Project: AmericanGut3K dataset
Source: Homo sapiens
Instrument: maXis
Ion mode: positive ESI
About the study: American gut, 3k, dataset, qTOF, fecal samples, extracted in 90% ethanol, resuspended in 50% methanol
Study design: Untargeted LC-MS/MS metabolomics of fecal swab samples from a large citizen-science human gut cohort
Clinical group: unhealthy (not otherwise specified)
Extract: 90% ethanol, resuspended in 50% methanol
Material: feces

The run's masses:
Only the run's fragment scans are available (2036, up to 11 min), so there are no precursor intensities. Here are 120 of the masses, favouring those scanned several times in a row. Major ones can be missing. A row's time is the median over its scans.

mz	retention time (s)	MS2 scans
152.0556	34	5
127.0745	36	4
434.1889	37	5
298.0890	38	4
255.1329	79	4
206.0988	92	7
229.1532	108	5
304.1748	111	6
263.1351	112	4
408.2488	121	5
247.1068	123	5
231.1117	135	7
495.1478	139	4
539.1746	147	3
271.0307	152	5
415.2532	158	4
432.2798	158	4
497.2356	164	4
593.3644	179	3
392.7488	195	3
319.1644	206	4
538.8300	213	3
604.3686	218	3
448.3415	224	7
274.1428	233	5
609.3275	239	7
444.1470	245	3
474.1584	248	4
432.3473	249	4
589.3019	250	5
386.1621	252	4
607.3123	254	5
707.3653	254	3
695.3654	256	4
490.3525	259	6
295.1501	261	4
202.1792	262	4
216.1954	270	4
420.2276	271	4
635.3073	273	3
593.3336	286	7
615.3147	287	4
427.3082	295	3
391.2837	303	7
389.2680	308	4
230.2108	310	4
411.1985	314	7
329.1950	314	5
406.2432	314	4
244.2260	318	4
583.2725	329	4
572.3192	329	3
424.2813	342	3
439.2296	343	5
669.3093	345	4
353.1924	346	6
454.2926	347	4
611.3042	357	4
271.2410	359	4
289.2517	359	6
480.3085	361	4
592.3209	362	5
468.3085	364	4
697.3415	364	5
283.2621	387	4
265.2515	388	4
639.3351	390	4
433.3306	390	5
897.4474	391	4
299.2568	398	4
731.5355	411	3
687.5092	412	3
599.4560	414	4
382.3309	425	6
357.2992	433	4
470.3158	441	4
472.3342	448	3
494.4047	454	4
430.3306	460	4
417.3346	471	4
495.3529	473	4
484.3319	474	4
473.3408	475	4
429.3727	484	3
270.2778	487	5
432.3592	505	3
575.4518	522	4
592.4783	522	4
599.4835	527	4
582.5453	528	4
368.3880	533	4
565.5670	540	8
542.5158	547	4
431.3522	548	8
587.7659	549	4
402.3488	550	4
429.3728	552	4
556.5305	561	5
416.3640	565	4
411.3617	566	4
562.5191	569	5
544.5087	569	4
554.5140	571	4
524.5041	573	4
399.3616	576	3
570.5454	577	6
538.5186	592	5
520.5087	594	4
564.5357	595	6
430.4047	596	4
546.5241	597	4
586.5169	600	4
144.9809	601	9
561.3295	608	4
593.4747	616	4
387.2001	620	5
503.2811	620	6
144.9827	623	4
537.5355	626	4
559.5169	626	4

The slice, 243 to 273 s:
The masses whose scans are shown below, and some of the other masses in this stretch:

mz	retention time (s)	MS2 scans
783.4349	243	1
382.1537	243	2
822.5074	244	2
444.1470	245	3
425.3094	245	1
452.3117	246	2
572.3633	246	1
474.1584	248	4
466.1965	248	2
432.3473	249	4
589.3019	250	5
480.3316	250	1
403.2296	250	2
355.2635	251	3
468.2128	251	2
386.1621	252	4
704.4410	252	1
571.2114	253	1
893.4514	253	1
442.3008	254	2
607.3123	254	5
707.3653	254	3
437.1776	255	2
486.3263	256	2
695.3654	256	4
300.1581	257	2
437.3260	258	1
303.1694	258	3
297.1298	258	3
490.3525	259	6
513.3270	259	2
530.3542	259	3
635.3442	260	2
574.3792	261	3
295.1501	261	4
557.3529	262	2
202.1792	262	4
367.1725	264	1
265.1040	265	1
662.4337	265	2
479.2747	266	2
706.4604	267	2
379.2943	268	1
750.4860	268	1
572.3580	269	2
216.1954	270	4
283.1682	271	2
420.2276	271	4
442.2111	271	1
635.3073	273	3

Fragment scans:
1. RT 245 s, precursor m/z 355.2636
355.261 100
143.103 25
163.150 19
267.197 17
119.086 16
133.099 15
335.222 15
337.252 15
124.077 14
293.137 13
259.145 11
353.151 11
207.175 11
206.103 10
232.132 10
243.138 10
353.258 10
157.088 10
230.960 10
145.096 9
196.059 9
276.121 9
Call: Ion formula probably C24H35O2+.

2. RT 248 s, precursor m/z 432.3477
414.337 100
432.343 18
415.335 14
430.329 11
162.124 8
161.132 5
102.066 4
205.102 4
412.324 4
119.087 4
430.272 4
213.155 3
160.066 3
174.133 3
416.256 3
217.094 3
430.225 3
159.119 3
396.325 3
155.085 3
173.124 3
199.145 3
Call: Ion formula probably C27H46NO3+.
Peak formulas, by exact mass:
  161.132: C12H17+
  414.337: C27H44NO2+
  432.343: C27H46NO3+ (precursor)

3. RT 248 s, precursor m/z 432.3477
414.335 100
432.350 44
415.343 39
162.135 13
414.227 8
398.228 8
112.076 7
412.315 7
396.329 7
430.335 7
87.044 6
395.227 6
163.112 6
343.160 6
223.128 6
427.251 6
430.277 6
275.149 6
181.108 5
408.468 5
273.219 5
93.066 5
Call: Ion formula probably C27H46NO3+.
Peak formulas, by exact mass:
  87.044: C4H7O2+
  163.112: C11H15O+
  273.219: C19H29O+
  414.335: C27H44NO2+
  415.343: C27H45NO2+•
  432.350: C27H46NO3+ (precursor)

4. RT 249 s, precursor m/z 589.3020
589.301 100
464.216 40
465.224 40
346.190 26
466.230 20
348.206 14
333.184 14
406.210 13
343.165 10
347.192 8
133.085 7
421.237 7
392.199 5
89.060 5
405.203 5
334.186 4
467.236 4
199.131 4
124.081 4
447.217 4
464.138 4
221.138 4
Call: Likely formula C33H40N4O6 ([M+H]+, ion C33H41N4O6+). Likely class: Tetrapyrroles and derivatives.
Chance of each structure for C33H40N4O6 [M+H]+:
  0.13 CC=C1C(=CC2=NC(=Cc3[nH]c(CC4NC(=O)C(CC)=C4C)c(C)c3CCC(=O)O)C(CCC(=O)O)=C2C)NC(=O)C1C (in silico)
  0.87 none of these
Peak formulas, by exact mass:
  333.184: C23H25O2+
  346.190: C22H24N3O+
  348.206: C22H26N3O+
  392.199: C28H26NO+
  405.203: C26H29O4+
  406.210: C24H28N3O3+
  465.224: C28H33O6+
  466.230: C26H32N3O5+
  467.236: C26H33N3O5+•
  589.301: C33H41N4O6+ (precursor)

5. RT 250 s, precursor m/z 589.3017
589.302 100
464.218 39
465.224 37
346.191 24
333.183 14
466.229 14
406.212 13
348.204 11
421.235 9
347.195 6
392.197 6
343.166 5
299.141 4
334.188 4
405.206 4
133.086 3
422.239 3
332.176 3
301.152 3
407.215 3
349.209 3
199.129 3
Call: Likely formula C33H40N4O6 ([M+H]+, ion C33H41N4O6+). Likely class: Tetrapyrroles and derivatives.
Chance of each structure for C33H40N4O6 [M+H]+:
  0.13 CC=C1C(=CC2=NC(=Cc3[nH]c(CC4NC(=O)C(CC)=C4C)c(C)c3CCC(=O)O)C(CCC(=O)O)=C2C)NC(=O)C1C (in silico)
  0.87 none of these
Peak formulas, by exact mass:
  299.141: C22H19O+
  301.152: C17H21N2O3+
  333.183: C23H25O2+
  343.166: C24H23O2+
  348.204: C22H26N3O+
  405.206: C26H29O4+
  465.224: C28H33O6+
  589.302: C33H41N4O6+ (precursor)

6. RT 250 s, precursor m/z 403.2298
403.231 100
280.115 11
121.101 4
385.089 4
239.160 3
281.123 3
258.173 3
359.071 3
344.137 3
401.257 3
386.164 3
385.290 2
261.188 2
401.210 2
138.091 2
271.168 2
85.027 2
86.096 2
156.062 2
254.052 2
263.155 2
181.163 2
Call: Small ions: 121.101 C9H13+, 86.096 C5H12N+, 85.027 C4H5O2+.

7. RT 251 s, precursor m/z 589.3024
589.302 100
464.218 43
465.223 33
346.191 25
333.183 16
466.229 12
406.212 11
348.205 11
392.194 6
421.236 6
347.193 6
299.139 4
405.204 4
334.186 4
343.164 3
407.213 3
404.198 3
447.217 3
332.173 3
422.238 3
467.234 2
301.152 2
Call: Likely formula C33H40N4O6 ([M+H]+, ion C33H41N4O6+). Likely class: Tetrapyrroles and derivatives.
Chance of each structure for C33H40N4O6 [M+H]+:
  0.10 CC=C1C(=CC2=NC(=Cc3[nH]c(CC4NC(=O)C(CC)=C4C)c(C)c3CCC(=O)O)C(CCC(=O)O)=C2C)NC(=O)C1C (in silico)
  0.90 none of these
Peak formulas, by exact mass:
  299.139: C17H19N2O3+
  301.152: C17H21N2O3+
  332.173: C21H22N3O+
  333.183: C23H25O2+
  343.164: C19H23N2O4+
  348.205: C22H26N3O+
  392.194: C23H26N3O3+
  404.198: C24H26N3O3+
  405.204: C26H29O4+
  465.223: C28H33O6+
  589.302: C33H41N4O6+ (precursor)

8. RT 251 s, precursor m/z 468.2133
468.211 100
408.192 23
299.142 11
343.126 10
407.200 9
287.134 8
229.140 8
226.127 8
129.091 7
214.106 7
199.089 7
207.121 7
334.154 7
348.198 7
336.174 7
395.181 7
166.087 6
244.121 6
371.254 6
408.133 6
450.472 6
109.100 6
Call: Ion formula probably C25H30N3O6+. This scan alone may not settle the call.
Peak formulas, by exact mass:
  109.100: C8H13+
  129.091: C7H13O2+
  207.121: C9H19O5+
  214.106: C10H16NO4+
  226.127: C8H20NO6+
  287.134: C13H21NO6+•
  299.142: C22H19O+
  334.154: C20H20N3O2+
  343.126: C18H19N2O5+
  395.181: C24H27O5+
  408.192: C23H26N3O4+
  468.211: C25H30N3O6+ (precursor)

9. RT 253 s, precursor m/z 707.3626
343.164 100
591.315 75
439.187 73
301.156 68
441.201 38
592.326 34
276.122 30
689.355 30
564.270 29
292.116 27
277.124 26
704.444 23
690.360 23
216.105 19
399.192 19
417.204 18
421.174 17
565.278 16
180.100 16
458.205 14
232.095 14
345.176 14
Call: Candidate ion formulas, none certain: C41H50F3N2O5+ 0.88; C38H51N4O9+ 0.11. The first would be C41H49F3N2O5 as [M+H]+. Under C41H50F3N2O5+: peaks explained: 689.355 C41H48F3N2O4+, 564.270 C34H37F3NO3+, 458.205 C30H27F3N+, 232.095 C13H14NO3+, 180.100 C8H13F3N+.

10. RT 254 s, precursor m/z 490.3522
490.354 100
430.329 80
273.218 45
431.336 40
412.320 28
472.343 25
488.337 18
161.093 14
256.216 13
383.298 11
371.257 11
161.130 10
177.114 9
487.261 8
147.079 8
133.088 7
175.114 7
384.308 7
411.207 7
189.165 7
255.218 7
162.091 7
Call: Ion formula probably C29H48NO5+. Likely class: Steroids and steroid derivatives.
Peak formulas, by exact mass:
  147.079: C10H11O+
  162.091: C10H12NO+
  256.216: C19H28+•
  273.218: C19H29O+
  371.257: C24H35O3+
  384.308: C22H42NO4+
  412.320: C27H42NO2+
  430.329: C27H44NO3+
  431.336: C27H45NO3+•
  472.343: C29H46NO4+
  490.354: C29H48NO5+ (precursor)

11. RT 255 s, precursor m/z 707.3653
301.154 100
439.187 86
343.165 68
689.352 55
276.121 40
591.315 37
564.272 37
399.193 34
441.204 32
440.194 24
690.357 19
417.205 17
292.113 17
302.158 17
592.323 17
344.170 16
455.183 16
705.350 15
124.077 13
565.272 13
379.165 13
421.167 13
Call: Level 4: C41H49F3N2O5 | [M+H]+.
Peak formulas, by exact mass:
  124.077: C4H11FNO2+
  564.272: C34H37F3NO3+
  689.352: C41H48F3N2O4+

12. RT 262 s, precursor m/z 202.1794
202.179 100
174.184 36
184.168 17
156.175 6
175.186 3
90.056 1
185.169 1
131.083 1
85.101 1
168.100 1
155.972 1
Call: Likely formula C11H23NO2 ([M+H]+, ion C11H24NO2+).
Chance of each structure for C11H23NO2 [M+H]+:
  0.18 CCCCCCCCN(C=O)CCO (in silico)
  0.82 none of these
Peak formulas, by exact mass:
  156.175: C10H22N+
  174.184: C10H24NO+
  184.168: C11H22NO+
  202.179: C11H24NO2+ (precursor)

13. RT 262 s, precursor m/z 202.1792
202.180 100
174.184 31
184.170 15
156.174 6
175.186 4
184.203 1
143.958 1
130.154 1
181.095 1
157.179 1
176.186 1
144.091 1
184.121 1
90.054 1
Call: Likely formula C11H23NO2 ([M+H]+, ion C11H24NO2+).
Chance of each structure for C11H23NO2 [M+H]+:
  0.18 CCCCCCCCN(C=O)CCO (in silico)
  0.82 none of these
Peak formulas, by exact mass:
  156.174: C10H22N+
  174.184: C10H24NO+
  184.170: C11H22NO+
  202.180: C11H24NO2+ (precursor)

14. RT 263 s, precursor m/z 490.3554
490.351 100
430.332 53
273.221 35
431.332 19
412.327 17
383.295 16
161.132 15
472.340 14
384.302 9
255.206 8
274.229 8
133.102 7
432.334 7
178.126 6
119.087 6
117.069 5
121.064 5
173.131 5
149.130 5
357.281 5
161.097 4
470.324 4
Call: Likely formula C29H47NO5 ([M+H]+, ion C29H48NO5+). Likely class: Steroids and steroid derivatives.
Chance of each structure for C29H47NO5 [M+H]+:
  0.15 CC(=O)OC1CC(CO)CNC12OC1CC3C4CCC5CC(O)CCC5(C)C4CCC3(C)C1C2C (in silico)
  0.03 CC(=O)OC1CCC2(C)C(CCC3C2CCC2(C)C3CC3OC4(NCC(CO)CC4O)C(C)C32)C1 (in silico)
  0.82 none of these
Peak formulas, by exact mass:
  117.069: C9H9+
  121.064: C8H9O+
  161.132: C12H17+
  173.131: C13H17+
  273.221: C19H29O+
  274.229: C19H30O+•
  384.302: C26H40O2+•
  430.332: C27H44NO3+
  472.340: C29H46NO4+
  490.351: C29H48NO5+ (precursor)

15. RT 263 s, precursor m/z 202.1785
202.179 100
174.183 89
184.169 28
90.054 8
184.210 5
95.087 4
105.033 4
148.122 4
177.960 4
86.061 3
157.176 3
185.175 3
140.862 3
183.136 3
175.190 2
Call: Likely formula C11H23NO2 ([M+H]+, ion C11H24NO2+).
Chance of each structure for C11H23NO2 [M+H]+:
  0.18 CCCCCCCCN(C=O)CCO (in silico)
  0.82 none of these
Peak formulas, by exact mass:
  90.054: C3H8NO2+
  174.183: C10H24NO+
  184.169: C11H22NO+
  202.179: C11H24NO2+ (precursor)

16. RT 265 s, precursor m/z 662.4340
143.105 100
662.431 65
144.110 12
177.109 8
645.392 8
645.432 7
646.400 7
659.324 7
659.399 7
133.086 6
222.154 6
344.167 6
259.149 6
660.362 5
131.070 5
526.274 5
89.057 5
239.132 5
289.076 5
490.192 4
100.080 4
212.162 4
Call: The ion is C30H64NO14+. This scan alone may not settle the call.
Peak formulas, by exact mass:
  131.070: C6H11O3+
  133.086: C6H13O3+
  143.105: C8H15O2+
  212.162: C12H22NO2+
  289.076: C8H17O11+
  344.167: C16H26NO7+
  646.400: C29H60NO14+
  662.431: C30H64NO14+ (precursor)

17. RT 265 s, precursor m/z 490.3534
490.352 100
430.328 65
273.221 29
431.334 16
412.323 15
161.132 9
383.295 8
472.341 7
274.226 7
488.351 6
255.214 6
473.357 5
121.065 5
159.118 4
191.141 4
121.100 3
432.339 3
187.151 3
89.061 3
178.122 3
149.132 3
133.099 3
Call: Likely formula C29H47NO5 ([M+H]+, ion C29H48NO5+). Likely class: Steroids and steroid derivatives.
Chance of each structure for C29H47NO5 [M+H]+:
  0.15 CC(=O)OC1CC(CO)CNC12OC1CC3C4CCC5CC(O)CCC5(C)C4CCC3(C)C1C2C (in silico)
  0.03 CC(=O)OC1CCC2(C)C(CCC3C2CCC2(C)C3CC3OC4(NCC(CO)CC4O)C(C)C32)C1 (in silico)
  0.82 none of these
Peak formulas, by exact mass:
  121.065: C8H9O+
  121.100: C9H13+
  149.132: C11H17+
  161.132: C12H17+
  178.122: C11H16NO+
  191.141: C13H19O+
  273.221: C19H29O+
  383.295: C26H39O2+
  430.328: C27H44NO3+
  472.341: C29H46NO4+

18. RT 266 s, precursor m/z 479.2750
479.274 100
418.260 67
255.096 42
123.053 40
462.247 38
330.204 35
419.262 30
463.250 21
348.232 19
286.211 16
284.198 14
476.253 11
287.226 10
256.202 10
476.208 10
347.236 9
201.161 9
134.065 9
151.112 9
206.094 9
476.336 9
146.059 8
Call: Ion formula probably C25H39N2O7+.
Peak formulas, by exact mass:
  146.059: C9H8NO+
  151.112: C10H15O+
  201.161: C15H21+
  206.094: C15H12N+
  255.096: C11H15N2O5+
  284.198: C19H26NO+
  330.204: C20H28NO3+
  348.232: C24H30NO+
  418.260: C24H36NO5+
  462.247: C25H36NO7+
  479.274: C25H39N2O7+ (precursor)

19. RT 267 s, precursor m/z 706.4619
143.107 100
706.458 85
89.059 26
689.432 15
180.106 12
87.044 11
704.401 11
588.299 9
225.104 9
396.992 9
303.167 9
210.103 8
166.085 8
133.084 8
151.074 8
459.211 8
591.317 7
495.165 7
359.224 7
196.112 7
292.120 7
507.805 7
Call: Ion formula probably C32H68NO15+. This scan alone may not settle the call.
Peak formulas, by exact mass:
  87.044: C4H7O2+
  89.059: C4H9O2+
  133.084: C6H13O3+
  143.107: C8H15O2+
  151.074: C9H11O2+
  166.085: C9H12NO2+
  196.112: C14H14N+
  591.317: C25H51O15+
  689.432: C32H65O15+
  706.458: C32H68NO15+ (precursor)

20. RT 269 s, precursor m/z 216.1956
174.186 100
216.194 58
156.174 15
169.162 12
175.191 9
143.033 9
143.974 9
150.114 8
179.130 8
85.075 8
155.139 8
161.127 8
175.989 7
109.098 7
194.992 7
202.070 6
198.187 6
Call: The ion is C12H26NO2+. This scan alone may not settle the call.

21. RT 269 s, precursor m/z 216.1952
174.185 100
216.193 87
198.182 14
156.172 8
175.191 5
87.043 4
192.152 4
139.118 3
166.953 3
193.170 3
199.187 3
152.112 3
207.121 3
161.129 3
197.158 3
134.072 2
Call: Likely formula C12H25NO2 ([M+H]+, ion C12H26NO2+). This scan alone may not settle the call.
Peak formulas, by exact mass:
  174.185: C10H24NO+
  216.193: C12H26NO2+ (precursor)

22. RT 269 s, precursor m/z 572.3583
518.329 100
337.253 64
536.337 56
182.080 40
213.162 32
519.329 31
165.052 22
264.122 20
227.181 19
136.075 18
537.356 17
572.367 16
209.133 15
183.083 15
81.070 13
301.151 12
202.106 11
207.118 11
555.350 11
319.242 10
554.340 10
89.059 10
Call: The ion is C33H50NO7+. Likely class: Steroids and steroid derivatives.
Peak formulas, by exact mass:
  81.070: C6H9+
  136.075: C8H10NO+
  182.080: C9H12NO3+
  202.106: C9H16NO4+
  209.133: C16H17+
  213.162: C16H21+
  264.122: C14H18NO4+
  301.151: C14H23NO6+•
  319.242: C24H31+
  519.329: C30H47O7+
  536.337: C33H46NO5+
  555.350: C33H49NO6+•

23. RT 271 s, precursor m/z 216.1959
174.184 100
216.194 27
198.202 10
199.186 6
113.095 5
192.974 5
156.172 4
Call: Likely formula C12H25NO2 ([M+H]+, ion C12H26NO2+). This scan alone may not settle the call.
Peak formulas, by exact mass:
  113.095: C7H13O+
  174.184: C10H24NO+
  216.194: C12H26NO2+ (precursor)

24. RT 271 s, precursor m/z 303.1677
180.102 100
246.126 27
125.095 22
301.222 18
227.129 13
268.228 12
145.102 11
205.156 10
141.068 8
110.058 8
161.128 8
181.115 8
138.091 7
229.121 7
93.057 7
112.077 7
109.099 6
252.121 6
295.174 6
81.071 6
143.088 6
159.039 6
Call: Likely formula C17H22N2O3 ([M+H]+, ion C17H23N2O3+). This scan alone may not settle the call.
Chance of each structure for C17H22N2O3 [M+H]+:
  0.15 CCC1=C(C)C(=O)NC1=Cc1[nH]c(C)c(CCC(=O)O)c1C
  0.03 CCC1=C(CC)C(=Cc2[nH]cc(CCC(=O)O)c2C)NC1=O
  0.82 none of these
Peak formulas, by exact mass:
  125.095: C8H13O+
  138.091: C8H12NO+
  141.068: C11H9+
  161.128: C7H17N2O2+
  180.102: C10H14NO2+
  227.129: C15H17NO+•
  229.121: C15H17O2+

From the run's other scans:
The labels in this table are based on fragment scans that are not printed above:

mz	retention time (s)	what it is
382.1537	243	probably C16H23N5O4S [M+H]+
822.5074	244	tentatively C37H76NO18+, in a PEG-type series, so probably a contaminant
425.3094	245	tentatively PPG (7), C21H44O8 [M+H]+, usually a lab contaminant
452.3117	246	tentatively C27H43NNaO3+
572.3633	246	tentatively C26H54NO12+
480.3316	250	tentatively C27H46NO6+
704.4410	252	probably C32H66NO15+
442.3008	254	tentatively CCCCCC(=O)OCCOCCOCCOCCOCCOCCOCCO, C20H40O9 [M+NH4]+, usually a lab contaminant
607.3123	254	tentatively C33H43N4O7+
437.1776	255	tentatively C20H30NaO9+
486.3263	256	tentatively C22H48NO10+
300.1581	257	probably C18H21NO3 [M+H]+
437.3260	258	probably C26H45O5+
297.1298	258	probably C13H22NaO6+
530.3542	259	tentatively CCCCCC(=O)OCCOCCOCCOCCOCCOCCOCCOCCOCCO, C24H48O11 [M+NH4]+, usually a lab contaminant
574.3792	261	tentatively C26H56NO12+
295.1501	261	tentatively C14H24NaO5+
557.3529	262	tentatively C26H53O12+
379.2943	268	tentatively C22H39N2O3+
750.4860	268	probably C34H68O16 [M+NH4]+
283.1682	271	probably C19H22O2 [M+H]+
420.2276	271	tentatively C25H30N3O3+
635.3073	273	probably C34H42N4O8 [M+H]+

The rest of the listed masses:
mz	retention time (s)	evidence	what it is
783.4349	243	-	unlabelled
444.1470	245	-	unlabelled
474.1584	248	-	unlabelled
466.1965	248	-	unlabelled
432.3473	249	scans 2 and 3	tentatively C27H46NO3+
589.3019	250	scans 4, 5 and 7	probably C33H40N4O6 [M+H]+
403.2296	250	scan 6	unlabelled
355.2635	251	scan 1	tentatively C24H35O2+
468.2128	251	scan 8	tentatively C25H30N3O6+
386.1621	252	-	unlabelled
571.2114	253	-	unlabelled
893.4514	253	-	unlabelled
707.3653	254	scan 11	probably C41H49F3N2O5 [M+H]+
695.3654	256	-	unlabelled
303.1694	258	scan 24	probably C17H22N2O3 [M+H]+
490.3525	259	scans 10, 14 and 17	probably C29H47NO5 [M+H]+
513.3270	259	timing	probably [M+H]+ of the molecule that gives 530.3542 (tentatively CCCCCC(=O)OCCOCCOCCOCCOCCOCCOCCOCCOCCO), usually a lab contaminant
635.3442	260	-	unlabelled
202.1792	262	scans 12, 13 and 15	probably C11H23NO2 [M+H]+
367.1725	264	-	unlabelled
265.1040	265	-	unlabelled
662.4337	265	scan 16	probably C30H64NO14+
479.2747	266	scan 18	tentatively C25H39N2O7+
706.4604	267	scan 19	tentatively C32H68NO15+
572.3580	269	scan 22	C33H50NO7+
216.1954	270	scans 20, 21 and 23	probably C12H25NO2 [M+H]+
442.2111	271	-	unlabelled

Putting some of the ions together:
- At 259 s, 2 masses probably come from one molecule, tentatively CCCCCC(=O)OCCOCCOCCOCCOCCOCCOCCOCCOCCO (C24H48O11), usually a lab contaminant: 530.3542 [M+NH4]+ and 513.3270 [M+H]+.